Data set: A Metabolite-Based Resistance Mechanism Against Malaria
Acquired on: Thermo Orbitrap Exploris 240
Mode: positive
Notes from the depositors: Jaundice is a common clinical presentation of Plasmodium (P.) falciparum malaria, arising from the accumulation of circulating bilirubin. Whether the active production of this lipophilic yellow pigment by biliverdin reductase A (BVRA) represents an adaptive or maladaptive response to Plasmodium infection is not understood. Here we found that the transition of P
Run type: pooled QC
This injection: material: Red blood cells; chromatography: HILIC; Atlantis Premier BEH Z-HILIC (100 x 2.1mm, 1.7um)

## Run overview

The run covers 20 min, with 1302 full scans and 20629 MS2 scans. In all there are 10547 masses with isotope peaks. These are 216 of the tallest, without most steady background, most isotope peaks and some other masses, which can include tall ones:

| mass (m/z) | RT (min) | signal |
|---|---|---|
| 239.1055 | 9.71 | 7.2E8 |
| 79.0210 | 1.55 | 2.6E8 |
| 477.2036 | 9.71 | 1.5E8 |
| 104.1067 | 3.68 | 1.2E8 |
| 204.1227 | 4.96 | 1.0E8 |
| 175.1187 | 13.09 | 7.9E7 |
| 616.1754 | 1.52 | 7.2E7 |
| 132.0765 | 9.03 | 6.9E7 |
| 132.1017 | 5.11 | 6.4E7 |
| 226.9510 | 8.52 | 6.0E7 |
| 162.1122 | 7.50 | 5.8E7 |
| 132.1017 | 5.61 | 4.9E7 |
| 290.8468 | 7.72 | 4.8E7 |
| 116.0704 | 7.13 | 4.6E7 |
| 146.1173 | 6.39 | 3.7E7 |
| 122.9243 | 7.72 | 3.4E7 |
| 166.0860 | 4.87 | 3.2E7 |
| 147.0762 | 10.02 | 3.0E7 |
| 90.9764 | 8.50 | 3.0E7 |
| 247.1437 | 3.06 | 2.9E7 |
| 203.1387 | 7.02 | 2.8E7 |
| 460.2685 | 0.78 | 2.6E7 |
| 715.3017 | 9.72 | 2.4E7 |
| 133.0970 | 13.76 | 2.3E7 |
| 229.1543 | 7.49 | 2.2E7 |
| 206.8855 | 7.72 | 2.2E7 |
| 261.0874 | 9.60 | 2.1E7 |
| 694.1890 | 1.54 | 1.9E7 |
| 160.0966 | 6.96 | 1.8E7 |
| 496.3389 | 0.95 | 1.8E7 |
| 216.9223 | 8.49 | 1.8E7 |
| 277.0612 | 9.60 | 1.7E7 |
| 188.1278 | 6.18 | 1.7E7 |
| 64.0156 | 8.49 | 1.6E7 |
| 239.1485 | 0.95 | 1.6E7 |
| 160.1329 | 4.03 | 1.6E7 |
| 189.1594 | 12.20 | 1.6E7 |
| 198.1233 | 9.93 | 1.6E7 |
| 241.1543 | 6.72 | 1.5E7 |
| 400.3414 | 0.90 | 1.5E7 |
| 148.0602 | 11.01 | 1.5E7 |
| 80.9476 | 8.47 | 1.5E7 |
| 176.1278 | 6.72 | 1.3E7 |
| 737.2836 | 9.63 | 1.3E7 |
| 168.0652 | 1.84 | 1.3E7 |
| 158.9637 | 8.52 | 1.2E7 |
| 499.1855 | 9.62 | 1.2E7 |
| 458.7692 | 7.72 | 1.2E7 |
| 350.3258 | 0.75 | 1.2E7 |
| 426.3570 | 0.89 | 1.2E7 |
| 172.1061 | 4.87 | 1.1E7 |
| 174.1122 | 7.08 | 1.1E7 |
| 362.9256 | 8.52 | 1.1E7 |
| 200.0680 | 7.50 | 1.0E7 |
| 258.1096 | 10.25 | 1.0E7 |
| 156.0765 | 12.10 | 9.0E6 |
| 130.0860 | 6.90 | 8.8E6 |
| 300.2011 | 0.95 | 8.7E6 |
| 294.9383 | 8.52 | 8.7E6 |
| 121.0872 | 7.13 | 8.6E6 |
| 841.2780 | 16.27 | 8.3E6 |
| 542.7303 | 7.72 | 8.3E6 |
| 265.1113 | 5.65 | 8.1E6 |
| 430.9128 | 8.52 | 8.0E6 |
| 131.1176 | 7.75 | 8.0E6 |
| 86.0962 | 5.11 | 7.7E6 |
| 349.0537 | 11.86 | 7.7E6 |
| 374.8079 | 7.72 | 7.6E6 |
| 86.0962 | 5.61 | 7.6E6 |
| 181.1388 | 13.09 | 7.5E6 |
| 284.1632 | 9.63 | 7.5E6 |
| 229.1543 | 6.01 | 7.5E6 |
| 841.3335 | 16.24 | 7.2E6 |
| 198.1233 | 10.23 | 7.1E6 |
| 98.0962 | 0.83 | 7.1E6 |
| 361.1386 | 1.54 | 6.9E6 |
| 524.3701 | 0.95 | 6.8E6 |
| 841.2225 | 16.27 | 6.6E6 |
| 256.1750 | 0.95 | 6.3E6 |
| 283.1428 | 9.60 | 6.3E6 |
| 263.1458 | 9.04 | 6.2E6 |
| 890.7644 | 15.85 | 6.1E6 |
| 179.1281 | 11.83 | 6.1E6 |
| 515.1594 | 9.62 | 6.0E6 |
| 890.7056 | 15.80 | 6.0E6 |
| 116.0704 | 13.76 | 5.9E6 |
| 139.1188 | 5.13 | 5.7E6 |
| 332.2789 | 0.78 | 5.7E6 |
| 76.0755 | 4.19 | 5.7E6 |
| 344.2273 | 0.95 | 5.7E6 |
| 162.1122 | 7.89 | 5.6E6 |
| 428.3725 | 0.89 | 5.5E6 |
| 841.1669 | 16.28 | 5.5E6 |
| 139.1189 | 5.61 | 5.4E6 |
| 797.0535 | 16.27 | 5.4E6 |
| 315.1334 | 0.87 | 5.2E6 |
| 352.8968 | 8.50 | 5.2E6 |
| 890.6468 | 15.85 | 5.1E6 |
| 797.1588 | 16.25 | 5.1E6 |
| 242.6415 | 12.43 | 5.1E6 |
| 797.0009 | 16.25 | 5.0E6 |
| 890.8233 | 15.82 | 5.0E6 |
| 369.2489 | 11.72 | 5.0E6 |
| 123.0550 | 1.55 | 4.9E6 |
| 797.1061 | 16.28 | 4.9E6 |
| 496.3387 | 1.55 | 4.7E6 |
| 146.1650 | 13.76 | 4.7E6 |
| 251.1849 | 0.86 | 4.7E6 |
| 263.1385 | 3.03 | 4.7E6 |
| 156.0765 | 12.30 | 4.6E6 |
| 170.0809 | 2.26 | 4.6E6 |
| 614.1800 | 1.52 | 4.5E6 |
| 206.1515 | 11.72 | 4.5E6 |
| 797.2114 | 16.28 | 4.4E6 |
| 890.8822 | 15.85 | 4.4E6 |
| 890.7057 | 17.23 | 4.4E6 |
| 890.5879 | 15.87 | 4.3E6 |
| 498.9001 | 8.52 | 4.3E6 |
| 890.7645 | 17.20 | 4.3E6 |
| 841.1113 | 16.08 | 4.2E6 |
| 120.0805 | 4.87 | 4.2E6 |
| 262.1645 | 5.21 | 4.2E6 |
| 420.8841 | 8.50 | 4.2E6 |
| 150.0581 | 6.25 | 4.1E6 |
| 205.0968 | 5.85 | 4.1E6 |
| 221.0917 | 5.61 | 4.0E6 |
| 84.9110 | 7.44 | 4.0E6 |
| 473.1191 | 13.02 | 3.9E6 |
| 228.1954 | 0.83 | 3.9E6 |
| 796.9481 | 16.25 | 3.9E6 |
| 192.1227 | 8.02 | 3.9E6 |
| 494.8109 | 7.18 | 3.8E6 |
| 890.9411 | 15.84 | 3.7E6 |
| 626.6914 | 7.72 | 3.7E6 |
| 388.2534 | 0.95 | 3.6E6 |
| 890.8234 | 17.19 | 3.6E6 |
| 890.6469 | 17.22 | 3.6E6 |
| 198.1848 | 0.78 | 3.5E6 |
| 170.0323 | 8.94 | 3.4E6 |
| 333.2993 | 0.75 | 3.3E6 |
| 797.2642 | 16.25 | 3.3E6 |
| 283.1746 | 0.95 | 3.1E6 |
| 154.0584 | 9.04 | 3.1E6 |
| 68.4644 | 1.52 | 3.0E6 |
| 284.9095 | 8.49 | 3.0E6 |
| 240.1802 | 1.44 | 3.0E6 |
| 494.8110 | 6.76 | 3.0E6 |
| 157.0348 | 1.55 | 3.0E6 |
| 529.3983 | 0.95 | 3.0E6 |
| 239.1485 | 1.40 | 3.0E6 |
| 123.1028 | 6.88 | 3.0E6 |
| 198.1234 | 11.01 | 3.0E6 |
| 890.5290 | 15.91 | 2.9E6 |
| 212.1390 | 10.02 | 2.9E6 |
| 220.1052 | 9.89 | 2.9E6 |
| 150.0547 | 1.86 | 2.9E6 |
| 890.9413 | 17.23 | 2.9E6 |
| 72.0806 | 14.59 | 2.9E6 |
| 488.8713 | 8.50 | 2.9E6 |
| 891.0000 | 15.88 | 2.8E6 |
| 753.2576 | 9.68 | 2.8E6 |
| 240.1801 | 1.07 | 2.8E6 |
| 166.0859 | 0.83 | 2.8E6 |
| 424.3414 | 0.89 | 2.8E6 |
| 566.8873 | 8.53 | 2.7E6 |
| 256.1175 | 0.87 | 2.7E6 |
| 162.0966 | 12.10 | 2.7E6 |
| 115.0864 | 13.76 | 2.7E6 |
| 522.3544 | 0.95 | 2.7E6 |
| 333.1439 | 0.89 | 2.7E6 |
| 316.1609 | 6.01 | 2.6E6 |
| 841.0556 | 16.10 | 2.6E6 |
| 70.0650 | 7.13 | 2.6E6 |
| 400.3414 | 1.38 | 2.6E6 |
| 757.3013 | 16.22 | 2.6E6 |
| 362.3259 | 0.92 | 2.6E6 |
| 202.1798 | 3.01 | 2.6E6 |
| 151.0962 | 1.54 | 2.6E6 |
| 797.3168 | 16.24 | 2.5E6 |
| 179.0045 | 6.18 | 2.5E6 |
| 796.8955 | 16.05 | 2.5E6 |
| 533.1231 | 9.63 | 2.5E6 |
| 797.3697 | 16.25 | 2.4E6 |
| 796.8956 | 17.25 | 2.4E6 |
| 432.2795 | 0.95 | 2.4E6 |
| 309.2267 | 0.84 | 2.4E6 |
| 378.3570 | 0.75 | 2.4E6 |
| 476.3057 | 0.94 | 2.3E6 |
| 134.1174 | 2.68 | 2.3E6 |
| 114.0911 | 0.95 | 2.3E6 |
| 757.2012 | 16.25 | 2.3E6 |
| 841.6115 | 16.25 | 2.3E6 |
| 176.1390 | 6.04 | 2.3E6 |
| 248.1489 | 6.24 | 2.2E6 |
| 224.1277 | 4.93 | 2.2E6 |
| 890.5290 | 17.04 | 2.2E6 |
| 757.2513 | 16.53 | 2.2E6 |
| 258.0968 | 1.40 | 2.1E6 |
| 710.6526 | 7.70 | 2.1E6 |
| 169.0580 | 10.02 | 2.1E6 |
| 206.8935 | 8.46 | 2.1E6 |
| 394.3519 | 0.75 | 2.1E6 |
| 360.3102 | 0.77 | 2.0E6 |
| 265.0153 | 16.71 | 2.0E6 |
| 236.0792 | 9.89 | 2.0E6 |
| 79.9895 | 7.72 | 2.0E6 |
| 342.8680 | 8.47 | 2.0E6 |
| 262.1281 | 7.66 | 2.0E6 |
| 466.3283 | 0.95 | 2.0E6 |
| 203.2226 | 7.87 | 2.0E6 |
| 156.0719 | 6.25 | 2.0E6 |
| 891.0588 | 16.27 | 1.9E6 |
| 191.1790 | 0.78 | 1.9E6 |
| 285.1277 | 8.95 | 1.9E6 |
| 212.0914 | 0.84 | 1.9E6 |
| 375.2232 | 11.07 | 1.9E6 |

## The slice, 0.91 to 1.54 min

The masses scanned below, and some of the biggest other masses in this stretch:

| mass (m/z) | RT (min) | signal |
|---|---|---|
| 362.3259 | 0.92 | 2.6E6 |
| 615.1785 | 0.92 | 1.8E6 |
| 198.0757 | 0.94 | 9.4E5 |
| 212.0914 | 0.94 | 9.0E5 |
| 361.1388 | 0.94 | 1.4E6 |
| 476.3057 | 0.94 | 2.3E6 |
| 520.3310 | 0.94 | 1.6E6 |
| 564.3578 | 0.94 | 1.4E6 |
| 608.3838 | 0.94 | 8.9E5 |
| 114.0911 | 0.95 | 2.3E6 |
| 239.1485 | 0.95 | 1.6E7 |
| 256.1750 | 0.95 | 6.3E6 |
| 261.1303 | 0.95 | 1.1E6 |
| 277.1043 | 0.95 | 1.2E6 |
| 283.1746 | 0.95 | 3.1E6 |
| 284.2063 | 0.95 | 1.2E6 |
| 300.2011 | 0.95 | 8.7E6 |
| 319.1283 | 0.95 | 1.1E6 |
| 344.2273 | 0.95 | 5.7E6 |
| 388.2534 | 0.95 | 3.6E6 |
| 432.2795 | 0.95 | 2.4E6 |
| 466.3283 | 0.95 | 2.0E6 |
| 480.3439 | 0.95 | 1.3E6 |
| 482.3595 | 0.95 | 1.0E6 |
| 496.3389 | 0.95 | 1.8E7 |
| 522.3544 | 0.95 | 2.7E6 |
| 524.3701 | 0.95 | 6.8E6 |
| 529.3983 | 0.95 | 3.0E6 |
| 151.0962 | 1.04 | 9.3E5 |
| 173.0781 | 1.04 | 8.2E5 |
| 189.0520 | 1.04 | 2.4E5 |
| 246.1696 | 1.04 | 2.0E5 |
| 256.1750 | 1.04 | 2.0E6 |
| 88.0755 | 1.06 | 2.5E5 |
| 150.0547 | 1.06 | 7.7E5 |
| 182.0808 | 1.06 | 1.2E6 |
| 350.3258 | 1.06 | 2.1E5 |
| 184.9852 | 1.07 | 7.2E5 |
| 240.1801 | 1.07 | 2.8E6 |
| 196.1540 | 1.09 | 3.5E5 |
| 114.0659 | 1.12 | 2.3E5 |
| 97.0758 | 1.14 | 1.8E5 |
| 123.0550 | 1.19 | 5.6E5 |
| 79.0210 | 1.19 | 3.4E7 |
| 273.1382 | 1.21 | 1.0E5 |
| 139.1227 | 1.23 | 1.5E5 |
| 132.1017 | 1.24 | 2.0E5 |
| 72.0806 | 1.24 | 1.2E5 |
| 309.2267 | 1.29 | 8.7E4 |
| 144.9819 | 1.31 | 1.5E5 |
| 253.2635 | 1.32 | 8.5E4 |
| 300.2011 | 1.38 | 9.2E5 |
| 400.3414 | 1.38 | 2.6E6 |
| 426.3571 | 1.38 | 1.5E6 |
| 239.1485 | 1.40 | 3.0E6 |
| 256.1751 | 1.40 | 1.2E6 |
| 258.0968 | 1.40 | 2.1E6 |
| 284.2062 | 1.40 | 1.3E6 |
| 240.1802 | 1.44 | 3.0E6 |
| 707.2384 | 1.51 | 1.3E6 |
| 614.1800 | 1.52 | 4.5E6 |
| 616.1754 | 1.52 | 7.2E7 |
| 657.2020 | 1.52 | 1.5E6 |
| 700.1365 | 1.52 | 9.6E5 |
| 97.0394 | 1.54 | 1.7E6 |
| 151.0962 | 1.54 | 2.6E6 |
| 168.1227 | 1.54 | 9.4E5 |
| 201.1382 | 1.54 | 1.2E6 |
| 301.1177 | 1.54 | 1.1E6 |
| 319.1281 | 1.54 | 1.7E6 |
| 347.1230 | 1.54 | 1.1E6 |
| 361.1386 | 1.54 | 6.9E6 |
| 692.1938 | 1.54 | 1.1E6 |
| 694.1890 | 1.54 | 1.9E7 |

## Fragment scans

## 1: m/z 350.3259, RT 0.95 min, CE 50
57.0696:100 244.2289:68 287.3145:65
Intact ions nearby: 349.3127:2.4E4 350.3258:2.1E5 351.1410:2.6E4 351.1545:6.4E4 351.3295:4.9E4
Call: Tentative composition C19H44NO4+. This scan alone may not settle the call.

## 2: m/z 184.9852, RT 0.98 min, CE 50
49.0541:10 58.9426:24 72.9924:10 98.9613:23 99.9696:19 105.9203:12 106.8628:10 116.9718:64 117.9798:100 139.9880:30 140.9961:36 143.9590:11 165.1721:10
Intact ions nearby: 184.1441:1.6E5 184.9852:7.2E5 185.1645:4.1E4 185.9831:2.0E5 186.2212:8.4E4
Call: Reads as inorganic or metal-containing ion. Estimated probability 0.80.

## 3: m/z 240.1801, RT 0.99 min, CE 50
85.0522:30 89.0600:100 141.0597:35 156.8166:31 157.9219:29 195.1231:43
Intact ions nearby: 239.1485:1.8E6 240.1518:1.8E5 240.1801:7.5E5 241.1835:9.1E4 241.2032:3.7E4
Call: The ion is C10H26NO5+. Estimated probability 0.96. Likely class: Organooxygen compounds. This scan alone may not settle the call.
Peaks:
  195.1231 C8H19O5+ loss of C2H7N
  89.0600 C4H9O2+

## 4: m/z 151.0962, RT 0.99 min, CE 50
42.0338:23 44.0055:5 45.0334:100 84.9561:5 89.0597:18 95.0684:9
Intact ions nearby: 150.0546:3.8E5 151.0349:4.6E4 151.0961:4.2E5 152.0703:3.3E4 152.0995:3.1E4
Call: [M+H]+ of C6H14O4; best candidate, uncertain: Triethylene glycol, OCCOCCOCCO. Estimated probability 0.54. Likely class: Organooxygen compounds.
Ranked candidates for C6H14O4 [M+H]+:
  Triethylene glycol, OCCOCCOCCO 54%
  none of these 46%
Peaks:
  89.0597 C4H9O2+ loss of C2H6O2
  45.0334 C2H5O+

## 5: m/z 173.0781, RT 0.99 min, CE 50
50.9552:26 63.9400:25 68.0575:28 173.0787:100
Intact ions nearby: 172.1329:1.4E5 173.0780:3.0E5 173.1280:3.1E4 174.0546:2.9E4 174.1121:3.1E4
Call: Elutes with scan 4, and together they fit one molecule, C6H14O4, as [M+H]+ there and [M+Na]+ here. So this ion is probably C6H14NaO4+.

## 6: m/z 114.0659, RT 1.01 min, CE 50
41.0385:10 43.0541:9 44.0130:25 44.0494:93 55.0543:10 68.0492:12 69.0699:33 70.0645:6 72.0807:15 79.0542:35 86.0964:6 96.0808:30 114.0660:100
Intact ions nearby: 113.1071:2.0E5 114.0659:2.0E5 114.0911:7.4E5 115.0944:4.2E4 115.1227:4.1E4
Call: Ion C4H8N3O+, likely [M+H]+ of C4H7N3O; structure open. The spectrum may be mixed.

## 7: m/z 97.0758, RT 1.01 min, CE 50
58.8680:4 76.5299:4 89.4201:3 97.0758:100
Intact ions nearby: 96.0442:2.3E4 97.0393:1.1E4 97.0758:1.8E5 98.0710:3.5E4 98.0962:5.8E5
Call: The ion is C5H9N2+. This scan alone may not settle the call.

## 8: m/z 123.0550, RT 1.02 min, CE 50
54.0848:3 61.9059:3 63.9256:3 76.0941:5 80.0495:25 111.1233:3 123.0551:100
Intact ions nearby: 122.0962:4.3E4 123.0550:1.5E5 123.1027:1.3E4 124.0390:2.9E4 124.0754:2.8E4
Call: [M+H]+ of C6H6N2O; best candidate, uncertain: Nicotinamide, NC(=O)c1cccnc1. Estimated probability 0.53.
Ranked candidates for C6H6N2O [M+H]+:
  Nicotinamide, NC(=O)c1cccnc1 53%
  Isonicotinamide, NC(=O)c1ccncc1 7%
  4H-pyrrolo[1,2-e][1,2,5]oxadiazine, C1=NOc2cccn2C1 6%
  none of these 34%
Peaks:
  123.0551 precursor
  80.0495 C5H6N+ loss of HNCO

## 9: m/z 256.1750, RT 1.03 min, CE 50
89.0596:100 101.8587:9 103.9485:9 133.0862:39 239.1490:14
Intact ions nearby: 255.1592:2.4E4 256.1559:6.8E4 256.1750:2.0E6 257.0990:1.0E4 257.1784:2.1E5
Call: [M+NH4]+ of C10H22O6; best candidate, uncertain: pentaethylene glycol, OCCOCCOCCOCCOCCO. Estimated probability 0.60.
Ranked candidates for C10H22O6 [M+NH4]+:
  pentaethylene glycol, OCCOCCOCCOCCOCCO 60%
  none of these 40%
Peaks:
  239.1490 C10H23O6+ loss of NH3
  133.0862 C6H13O3+
  89.0596 C4H9O2+

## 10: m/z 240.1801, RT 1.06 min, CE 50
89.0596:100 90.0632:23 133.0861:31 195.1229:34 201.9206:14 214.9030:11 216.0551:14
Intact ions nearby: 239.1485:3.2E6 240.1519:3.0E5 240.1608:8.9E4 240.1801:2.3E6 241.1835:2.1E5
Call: Tentative composition C10H26NO5+. This scan alone may not settle the call. Estimated probability 0.77.
Peaks:
  195.1229 C8H19O5+ loss of C2H7N
  89.0596 C4H9O2+

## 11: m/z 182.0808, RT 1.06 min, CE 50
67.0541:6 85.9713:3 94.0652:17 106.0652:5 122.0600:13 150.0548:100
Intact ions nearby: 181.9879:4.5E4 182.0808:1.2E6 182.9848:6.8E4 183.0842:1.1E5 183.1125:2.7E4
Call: Ion C9H12NO3+, likely [M+H]+ of C9H11NO3; structure open. Estimated probability 0.98.
Ranked candidates for C9H11NO3 [M+H]+:
  3-hydroxy-5-(methoxymethyl)-2-methylpyridine-4-carbaldehyde, COCc1cnc(C)c(O)c1C=O 13%
  1-methoxy-6-methyl-1,3-dihydrofuro[3,4-c]pyridin-7-ol, COC1OCc2cnc(C)c(O)c21 7%
  none of these 80%
Peaks:
  150.0548 C8H8NO2+ loss of CH4O
  122.0600 C7H8NO+ loss of C2H4O2
  106.0652 C7H8N+ loss of C2H4O3
  94.0652 C6H8N+ loss of C3H4O3
  67.0541 C5H7+

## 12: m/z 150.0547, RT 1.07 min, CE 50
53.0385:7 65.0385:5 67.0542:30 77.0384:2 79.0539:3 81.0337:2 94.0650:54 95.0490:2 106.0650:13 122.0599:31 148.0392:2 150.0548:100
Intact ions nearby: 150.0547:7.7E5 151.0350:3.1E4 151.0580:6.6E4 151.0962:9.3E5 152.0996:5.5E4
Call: Comes out with scan 11, which has this ion among its fragments, so it may be a piece formed before the scan. From this scan alone: The ion is C8H8NO2+. Estimated probability 1.00. Likely class: Pyridines and derivatives.
Peaks:
  150.0548 precursor
  122.0599 C7H8NO+ loss of CO
  106.0650 C7H8N+ loss of CO2
  94.0650 C6H8N+ loss of C2O2
  79.0539 C6H7+ loss of C2HNO2
  67.0542 C5H7+ loss of C3HNO2
  65.0385 C5H5+ loss of C3H3NO2
  53.0385 C4H5+ loss of C4H3NO2

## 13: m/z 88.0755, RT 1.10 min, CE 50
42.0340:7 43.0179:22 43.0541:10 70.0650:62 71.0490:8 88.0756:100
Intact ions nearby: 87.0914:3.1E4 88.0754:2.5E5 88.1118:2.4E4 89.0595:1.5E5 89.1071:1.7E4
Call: The ion is C4H10NO+. Estimated probability 1.00.
Peaks:
  88.0756 precursor
  71.0490 C4H7O+ loss of NH3
  70.0650 C4H8N+ loss of H2O
  43.0541 C3H7+ loss of CH3NO
  43.0179 C2H3O+ loss of C2H7N
  42.0340 C2H4N+ loss of C2H6O

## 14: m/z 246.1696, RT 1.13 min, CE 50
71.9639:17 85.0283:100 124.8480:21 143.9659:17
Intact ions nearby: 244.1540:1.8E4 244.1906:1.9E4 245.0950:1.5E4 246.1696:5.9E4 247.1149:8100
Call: The ion is C12H24NO4+. Estimated probability 0.98.
Peaks:
  85.0283 C4H5O2+

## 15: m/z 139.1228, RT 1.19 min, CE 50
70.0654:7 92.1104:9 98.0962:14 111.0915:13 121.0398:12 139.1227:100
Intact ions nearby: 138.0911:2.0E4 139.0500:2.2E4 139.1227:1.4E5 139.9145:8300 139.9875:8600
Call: The ion is C8H15N2+. Estimated probability 0.99.
Peaks:
  139.1227 precursor
  111.0915 C6H11N2+ loss of C2H4
  98.0962 C6H12N+ loss of C2H3N
  70.0654 C4H8N+ loss of C4H7N

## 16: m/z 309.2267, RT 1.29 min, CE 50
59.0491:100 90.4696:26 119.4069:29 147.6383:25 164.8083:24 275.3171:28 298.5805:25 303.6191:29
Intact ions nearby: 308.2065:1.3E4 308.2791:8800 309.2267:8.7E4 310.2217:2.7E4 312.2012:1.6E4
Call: Ion C15H33O6+, likely [M+H]+ of C15H32O6; structure open. Some main peaks are unassigned, so the spectrum may be mixed.

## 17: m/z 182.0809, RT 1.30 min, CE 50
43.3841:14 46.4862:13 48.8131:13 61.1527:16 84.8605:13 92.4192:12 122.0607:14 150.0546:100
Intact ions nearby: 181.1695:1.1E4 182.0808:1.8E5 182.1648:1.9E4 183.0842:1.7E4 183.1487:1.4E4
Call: Ion C9H12NO3+, likely [M+H]+ of C9H11NO3; structure open. Estimated probability 0.85.
Peaks:
  150.0546 C8H8NO2+ loss of CH4O
  122.0607 C7H8NO+ loss of C2H4O2

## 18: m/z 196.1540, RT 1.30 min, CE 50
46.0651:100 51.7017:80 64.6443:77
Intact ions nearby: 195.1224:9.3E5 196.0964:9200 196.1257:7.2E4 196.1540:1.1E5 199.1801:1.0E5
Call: The ion is C8H22NO4+. This scan alone may not settle the call. Some main peaks are unassigned, so the spectrum may be mixed.

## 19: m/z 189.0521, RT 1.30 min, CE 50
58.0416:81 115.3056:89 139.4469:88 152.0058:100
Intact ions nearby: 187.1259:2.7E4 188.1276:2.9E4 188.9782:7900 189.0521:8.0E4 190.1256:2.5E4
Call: This mass peaks at the same time as that of scan 4, and together they fit one molecule, C6H14O4, as [M+H]+ there and [M+K]+ here. The ion is then C6H14KO4+.

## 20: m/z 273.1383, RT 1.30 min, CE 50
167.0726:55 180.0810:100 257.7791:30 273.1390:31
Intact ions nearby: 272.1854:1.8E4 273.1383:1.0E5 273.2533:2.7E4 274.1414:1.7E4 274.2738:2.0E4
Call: Tentative composition C19H17N2+. Estimated probability 0.62.
Ranked candidates for C19H16N2 [M+H]+:
  N,N'-diphenylbenzenecarboximidamide, c1ccc(N=C(Nc2ccccc2)c2ccccc2)cc1 37%
  none of these 63%
Peaks:
  273.1390 precursor
  180.0810 C13H10N+ loss of C6H7N
  167.0726 C12H9N+•

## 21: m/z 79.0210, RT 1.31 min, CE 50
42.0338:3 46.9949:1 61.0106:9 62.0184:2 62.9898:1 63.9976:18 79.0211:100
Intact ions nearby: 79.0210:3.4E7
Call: Likely Dimethyl sulfoxide, C[S+](C)[O-] (C2H6OS, [M+H]+). Estimated probability 0.77.
Ranked candidates for C2H6OS [M+H]+:
  Dimethyl sulfoxide, C[S+](C)[O-] 77%
  none of these 23%
Peaks:
  79.0211 precursor
  62.9898 CH3OS+ loss of CH4
  61.0106 C2H5S+ loss of H2O

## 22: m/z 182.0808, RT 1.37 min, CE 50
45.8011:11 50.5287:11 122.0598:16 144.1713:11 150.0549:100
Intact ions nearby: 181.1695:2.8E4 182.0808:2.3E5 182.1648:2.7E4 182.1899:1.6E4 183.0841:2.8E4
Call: Ion C9H12NO3+, likely [M+H]+ of C9H11NO3; structure open. Estimated probability 0.70.
Ranked candidates for C9H11NO3 [M+H]+:
  methyl 4-amino-2-methoxybenzoate, COC(=O)c1ccc(N)cc1OC 6%
  methyl N-(3-methoxyphenyl)carbamate, COC(=O)Nc1cccc(OC)c1 5%
  methyl 5-amino-2-methoxybenzoate, COC(=O)c1cc(N)ccc1OC 4%
  none of these 85%
Peaks:
  150.0549 C8H8NO2+ loss of CH4O
  122.0598 C7H8NO+ loss of C2H4O2

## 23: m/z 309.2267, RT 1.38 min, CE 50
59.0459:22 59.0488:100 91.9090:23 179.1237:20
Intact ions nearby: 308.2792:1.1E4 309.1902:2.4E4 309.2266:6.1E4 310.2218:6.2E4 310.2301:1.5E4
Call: [M+H]+ of C15H32O6; best candidate, uncertain: PPG (5), CC(O)COC(C)COC(C)COC(C)COC(C)CO. This scan alone may not settle the call. Estimated probability 0.68.
Ranked candidates for C15H32O6 [M+H]+:
  PPG (5), CC(O)COC(C)COC(C)COC(C)COC(C)CO 68%
  CC(O)COC(C)COCC(C)OCC(C)OCC(C)O 10%
  none of these 22%
Peaks:
  59.0488 C3H7O+

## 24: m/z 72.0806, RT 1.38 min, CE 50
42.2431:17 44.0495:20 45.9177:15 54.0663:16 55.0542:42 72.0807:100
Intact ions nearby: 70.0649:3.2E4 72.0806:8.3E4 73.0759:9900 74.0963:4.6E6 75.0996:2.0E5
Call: Ion C4H10N+, likely [M+H]+ of C4H9N; structure open. Estimated probability 0.82.
Peaks:
  72.0807 precursor
  55.0542 C4H7+ loss of NH3
  44.0495 C2H6N+ loss of C2H4

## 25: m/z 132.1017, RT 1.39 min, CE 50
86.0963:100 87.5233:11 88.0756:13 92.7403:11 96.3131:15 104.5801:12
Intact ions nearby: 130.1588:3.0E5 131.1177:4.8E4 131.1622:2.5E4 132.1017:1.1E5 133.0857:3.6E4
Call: Ion C6H14NO2+, likely [M+H]+ of C6H13NO2; structure open. Estimated probability 0.84. Likely class: Carboxylic acids and derivatives. This scan alone may not settle the call.
Ranked candidates for C6H13NO2 [M+H]+:
  Isoleucine, CCC(C)C(N)C(=O)O 13%
  Leucine, CC(C)CC(N)C(=O)O 4%
  none of these 83%
Peaks:
  88.0756 C4H10NO+ loss of C2H4O
  86.0963 C5H12N+ loss of CH2O2

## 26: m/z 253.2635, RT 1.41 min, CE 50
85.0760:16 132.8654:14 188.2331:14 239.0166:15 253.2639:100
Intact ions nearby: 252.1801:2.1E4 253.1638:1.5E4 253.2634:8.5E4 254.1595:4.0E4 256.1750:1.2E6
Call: The ion is C16H33N2+. This scan alone may not settle the call.

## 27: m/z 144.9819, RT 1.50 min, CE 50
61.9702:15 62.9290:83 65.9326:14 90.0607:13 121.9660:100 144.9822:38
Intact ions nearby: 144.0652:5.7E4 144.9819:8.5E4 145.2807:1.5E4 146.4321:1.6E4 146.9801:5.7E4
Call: Reads as inorganic or metal-containing ion. Estimated probability 0.65.

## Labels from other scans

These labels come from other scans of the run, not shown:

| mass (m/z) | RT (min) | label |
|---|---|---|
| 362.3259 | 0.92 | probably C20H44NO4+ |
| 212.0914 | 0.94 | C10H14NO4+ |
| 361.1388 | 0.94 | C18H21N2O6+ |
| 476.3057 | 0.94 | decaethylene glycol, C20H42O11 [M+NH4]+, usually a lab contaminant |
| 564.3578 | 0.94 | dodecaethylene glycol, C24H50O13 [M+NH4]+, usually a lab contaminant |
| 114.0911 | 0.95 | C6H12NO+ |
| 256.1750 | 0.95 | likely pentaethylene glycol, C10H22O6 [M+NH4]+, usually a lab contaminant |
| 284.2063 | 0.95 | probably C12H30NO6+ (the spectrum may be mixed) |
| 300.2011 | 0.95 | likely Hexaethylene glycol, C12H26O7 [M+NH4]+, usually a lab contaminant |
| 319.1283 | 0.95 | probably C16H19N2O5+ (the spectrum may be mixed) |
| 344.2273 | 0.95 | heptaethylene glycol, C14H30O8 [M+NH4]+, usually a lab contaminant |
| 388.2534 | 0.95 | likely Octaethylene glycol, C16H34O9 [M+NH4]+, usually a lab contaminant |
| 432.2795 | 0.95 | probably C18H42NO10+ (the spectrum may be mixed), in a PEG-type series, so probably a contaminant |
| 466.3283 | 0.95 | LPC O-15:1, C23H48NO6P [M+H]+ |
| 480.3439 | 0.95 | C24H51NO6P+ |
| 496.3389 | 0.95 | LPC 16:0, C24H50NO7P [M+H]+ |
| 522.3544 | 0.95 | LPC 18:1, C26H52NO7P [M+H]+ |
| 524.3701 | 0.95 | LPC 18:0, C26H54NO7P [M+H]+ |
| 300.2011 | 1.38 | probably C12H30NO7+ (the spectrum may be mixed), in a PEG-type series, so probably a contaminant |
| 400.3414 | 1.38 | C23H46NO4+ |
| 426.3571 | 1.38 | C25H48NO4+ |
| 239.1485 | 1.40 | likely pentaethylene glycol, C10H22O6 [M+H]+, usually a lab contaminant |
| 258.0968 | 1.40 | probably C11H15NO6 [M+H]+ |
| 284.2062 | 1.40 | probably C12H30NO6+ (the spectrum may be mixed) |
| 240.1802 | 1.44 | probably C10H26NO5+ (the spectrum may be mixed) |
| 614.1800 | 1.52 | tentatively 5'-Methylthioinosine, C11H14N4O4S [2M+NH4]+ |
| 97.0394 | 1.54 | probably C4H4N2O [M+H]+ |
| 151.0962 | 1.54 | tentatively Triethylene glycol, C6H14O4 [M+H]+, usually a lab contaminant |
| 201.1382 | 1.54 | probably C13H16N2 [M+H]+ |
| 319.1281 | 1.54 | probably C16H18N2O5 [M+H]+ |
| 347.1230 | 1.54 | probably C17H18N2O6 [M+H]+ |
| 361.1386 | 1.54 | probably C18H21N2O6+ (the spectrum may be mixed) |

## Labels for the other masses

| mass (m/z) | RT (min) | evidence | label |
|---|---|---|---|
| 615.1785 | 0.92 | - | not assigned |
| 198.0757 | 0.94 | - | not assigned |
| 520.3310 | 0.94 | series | likely a PEG-type polymer or detergent, one of a series 44.026 Da apart in neutral mass |
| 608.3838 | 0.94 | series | likely a PEG-type polymer or detergent, one of a series 44.026 Da apart in neutral mass |
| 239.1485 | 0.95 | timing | probably [M+H]+ of the molecule that gives 256.1750 (likely pentaethylene glycol), usually a lab contaminant |
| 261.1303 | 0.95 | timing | probably [M+Na]+ of the molecule that gives 256.1750 (likely pentaethylene glycol), usually a lab contaminant |
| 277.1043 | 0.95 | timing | probably [M+K]+ of the molecule that gives 256.1750 (likely pentaethylene glycol), usually a lab contaminant |
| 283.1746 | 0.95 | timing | probably [M+H]+ of the molecule that gives 300.2011 (likely Hexaethylene glycol), usually a lab contaminant |
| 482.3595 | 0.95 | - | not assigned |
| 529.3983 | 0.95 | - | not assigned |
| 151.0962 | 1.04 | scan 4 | tentatively Triethylene glycol, C6H14O4 [M+H]+, usually a lab contaminant |
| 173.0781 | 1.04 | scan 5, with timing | probably [M+Na]+ of the molecule that gives 151.0962 (tentatively Triethylene glycol), usually a lab contaminant |
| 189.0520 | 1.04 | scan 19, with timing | probably [M+K]+ of the molecule that gives 151.0962 (tentatively Triethylene glycol), usually a lab contaminant |
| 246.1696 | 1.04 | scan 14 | C12H24NO4+ |
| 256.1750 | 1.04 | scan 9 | tentatively pentaethylene glycol, C10H22O6 [M+NH4]+, usually a lab contaminant |
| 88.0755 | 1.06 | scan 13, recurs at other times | C4H10NO+ (perhaps background, or a peak's tail) |
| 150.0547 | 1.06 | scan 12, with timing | C8H8NO2+, probably an in-source fragment of the molecule that gives 182.0808 (C9H11NO3) |
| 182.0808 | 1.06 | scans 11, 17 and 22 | probably C9H11NO3 [M+H]+ |
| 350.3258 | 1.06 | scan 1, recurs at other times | tentatively C19H44NO4+ (perhaps background, or a peak's tail) |
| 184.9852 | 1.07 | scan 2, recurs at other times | probably an inorganic or metal-containing ion (perhaps background, or a peak's tail) |
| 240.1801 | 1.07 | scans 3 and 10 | probably C10H26NO5+ |
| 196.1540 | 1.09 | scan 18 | probably C8H22NO4+ (the spectrum may be mixed) |
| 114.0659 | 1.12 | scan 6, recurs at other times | probably C4H7N3O [M+H]+ (the spectrum may be mixed) (perhaps background, or a peak's tail) |
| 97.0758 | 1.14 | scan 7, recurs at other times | probably C5H9N2+ (perhaps background, or a peak's tail) |
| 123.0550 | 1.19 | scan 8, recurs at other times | tentatively Nicotinamide, C6H6N2O [M+H]+ (perhaps background, or a peak's tail) |
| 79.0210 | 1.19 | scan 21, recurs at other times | likely Dimethyl sulfoxide, C2H6OS [M+H]+, usually a lab contaminant (perhaps background, or a peak's tail) |
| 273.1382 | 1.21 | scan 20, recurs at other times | tentatively C19H17N2+ (perhaps background, or a peak's tail) |
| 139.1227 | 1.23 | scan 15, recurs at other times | C8H15N2+ (perhaps background, or a peak's tail) |
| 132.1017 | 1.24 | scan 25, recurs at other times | probably C6H13NO2 [M+H]+ (perhaps background, or a peak's tail) |
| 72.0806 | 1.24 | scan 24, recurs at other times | probably C4H9N [M+H]+ (perhaps background, or a peak's tail) |
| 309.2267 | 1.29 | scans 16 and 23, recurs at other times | tentatively PPG (5), C15H32O6 [M+H]+, usually a lab contaminant (perhaps background, or a peak's tail) |
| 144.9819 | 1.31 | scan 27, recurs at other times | probably an inorganic or metal-containing ion (perhaps background, or a peak's tail) |
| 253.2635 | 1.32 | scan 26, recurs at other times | probably C16H33N2+ (perhaps background, or a peak's tail) |
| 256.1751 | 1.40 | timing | probably [M+NH4]+ of the molecule that gives 239.1485 (likely pentaethylene glycol), usually a lab contaminant |
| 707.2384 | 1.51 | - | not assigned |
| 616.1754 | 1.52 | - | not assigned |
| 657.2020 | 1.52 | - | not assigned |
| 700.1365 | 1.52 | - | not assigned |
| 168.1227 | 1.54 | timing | probably [M+NH4]+ of the molecule that gives 151.0962 (tentatively Triethylene glycol), usually a lab contaminant |
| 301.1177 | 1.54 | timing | probably [M+H-H2O]+ of the molecule that gives 319.1281 (C16H18N2O5) |
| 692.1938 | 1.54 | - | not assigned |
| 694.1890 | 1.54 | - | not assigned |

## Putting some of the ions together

- At 0.95 min, 2 masses probably come from one molecule, likely Hexaethylene glycol (C12H26O7), usually a lab contaminant: 300.2011 [M+NH4]+ and 283.1746 [M+H]+.
- At 0.95 min, 4 masses probably come from one molecule, likely pentaethylene glycol (C10H22O6), usually a lab contaminant: 256.1750 [M+NH4]+, 239.1485 [M+H]+, 261.1303 [M+Na]+ and 277.1043 [M+K]+.
- At 1.04 min, 3 masses probably come from one molecule, tentatively Triethylene glycol (C6H14O4), usually a lab contaminant: 151.0962 [M+H]+, 173.0781 [M+Na]+ and 189.0520 [M+K]+.
- At 1.06 min, 2 masses probably come from one molecule, C9H11NO3: 182.0808 [M+H]+ and 150.0547 fragment.
- At 1.40 min, 2 masses probably come from one molecule, likely pentaethylene glycol (C10H22O6), usually a lab contaminant: 239.1485 [M+H]+ and 256.1751 [M+NH4]+.
- At 1.54 min, 2 masses probably come from one molecule, tentatively Triethylene glycol (C6H14O4), usually a lab contaminant: 151.0962 [M+H]+ and 168.1227 [M+NH4]+.
- At 1.54 min, 2 masses probably come from one molecule, C16H18N2O5: 319.1281 [M+H]+ and 301.1177 [M+H-H2O]+.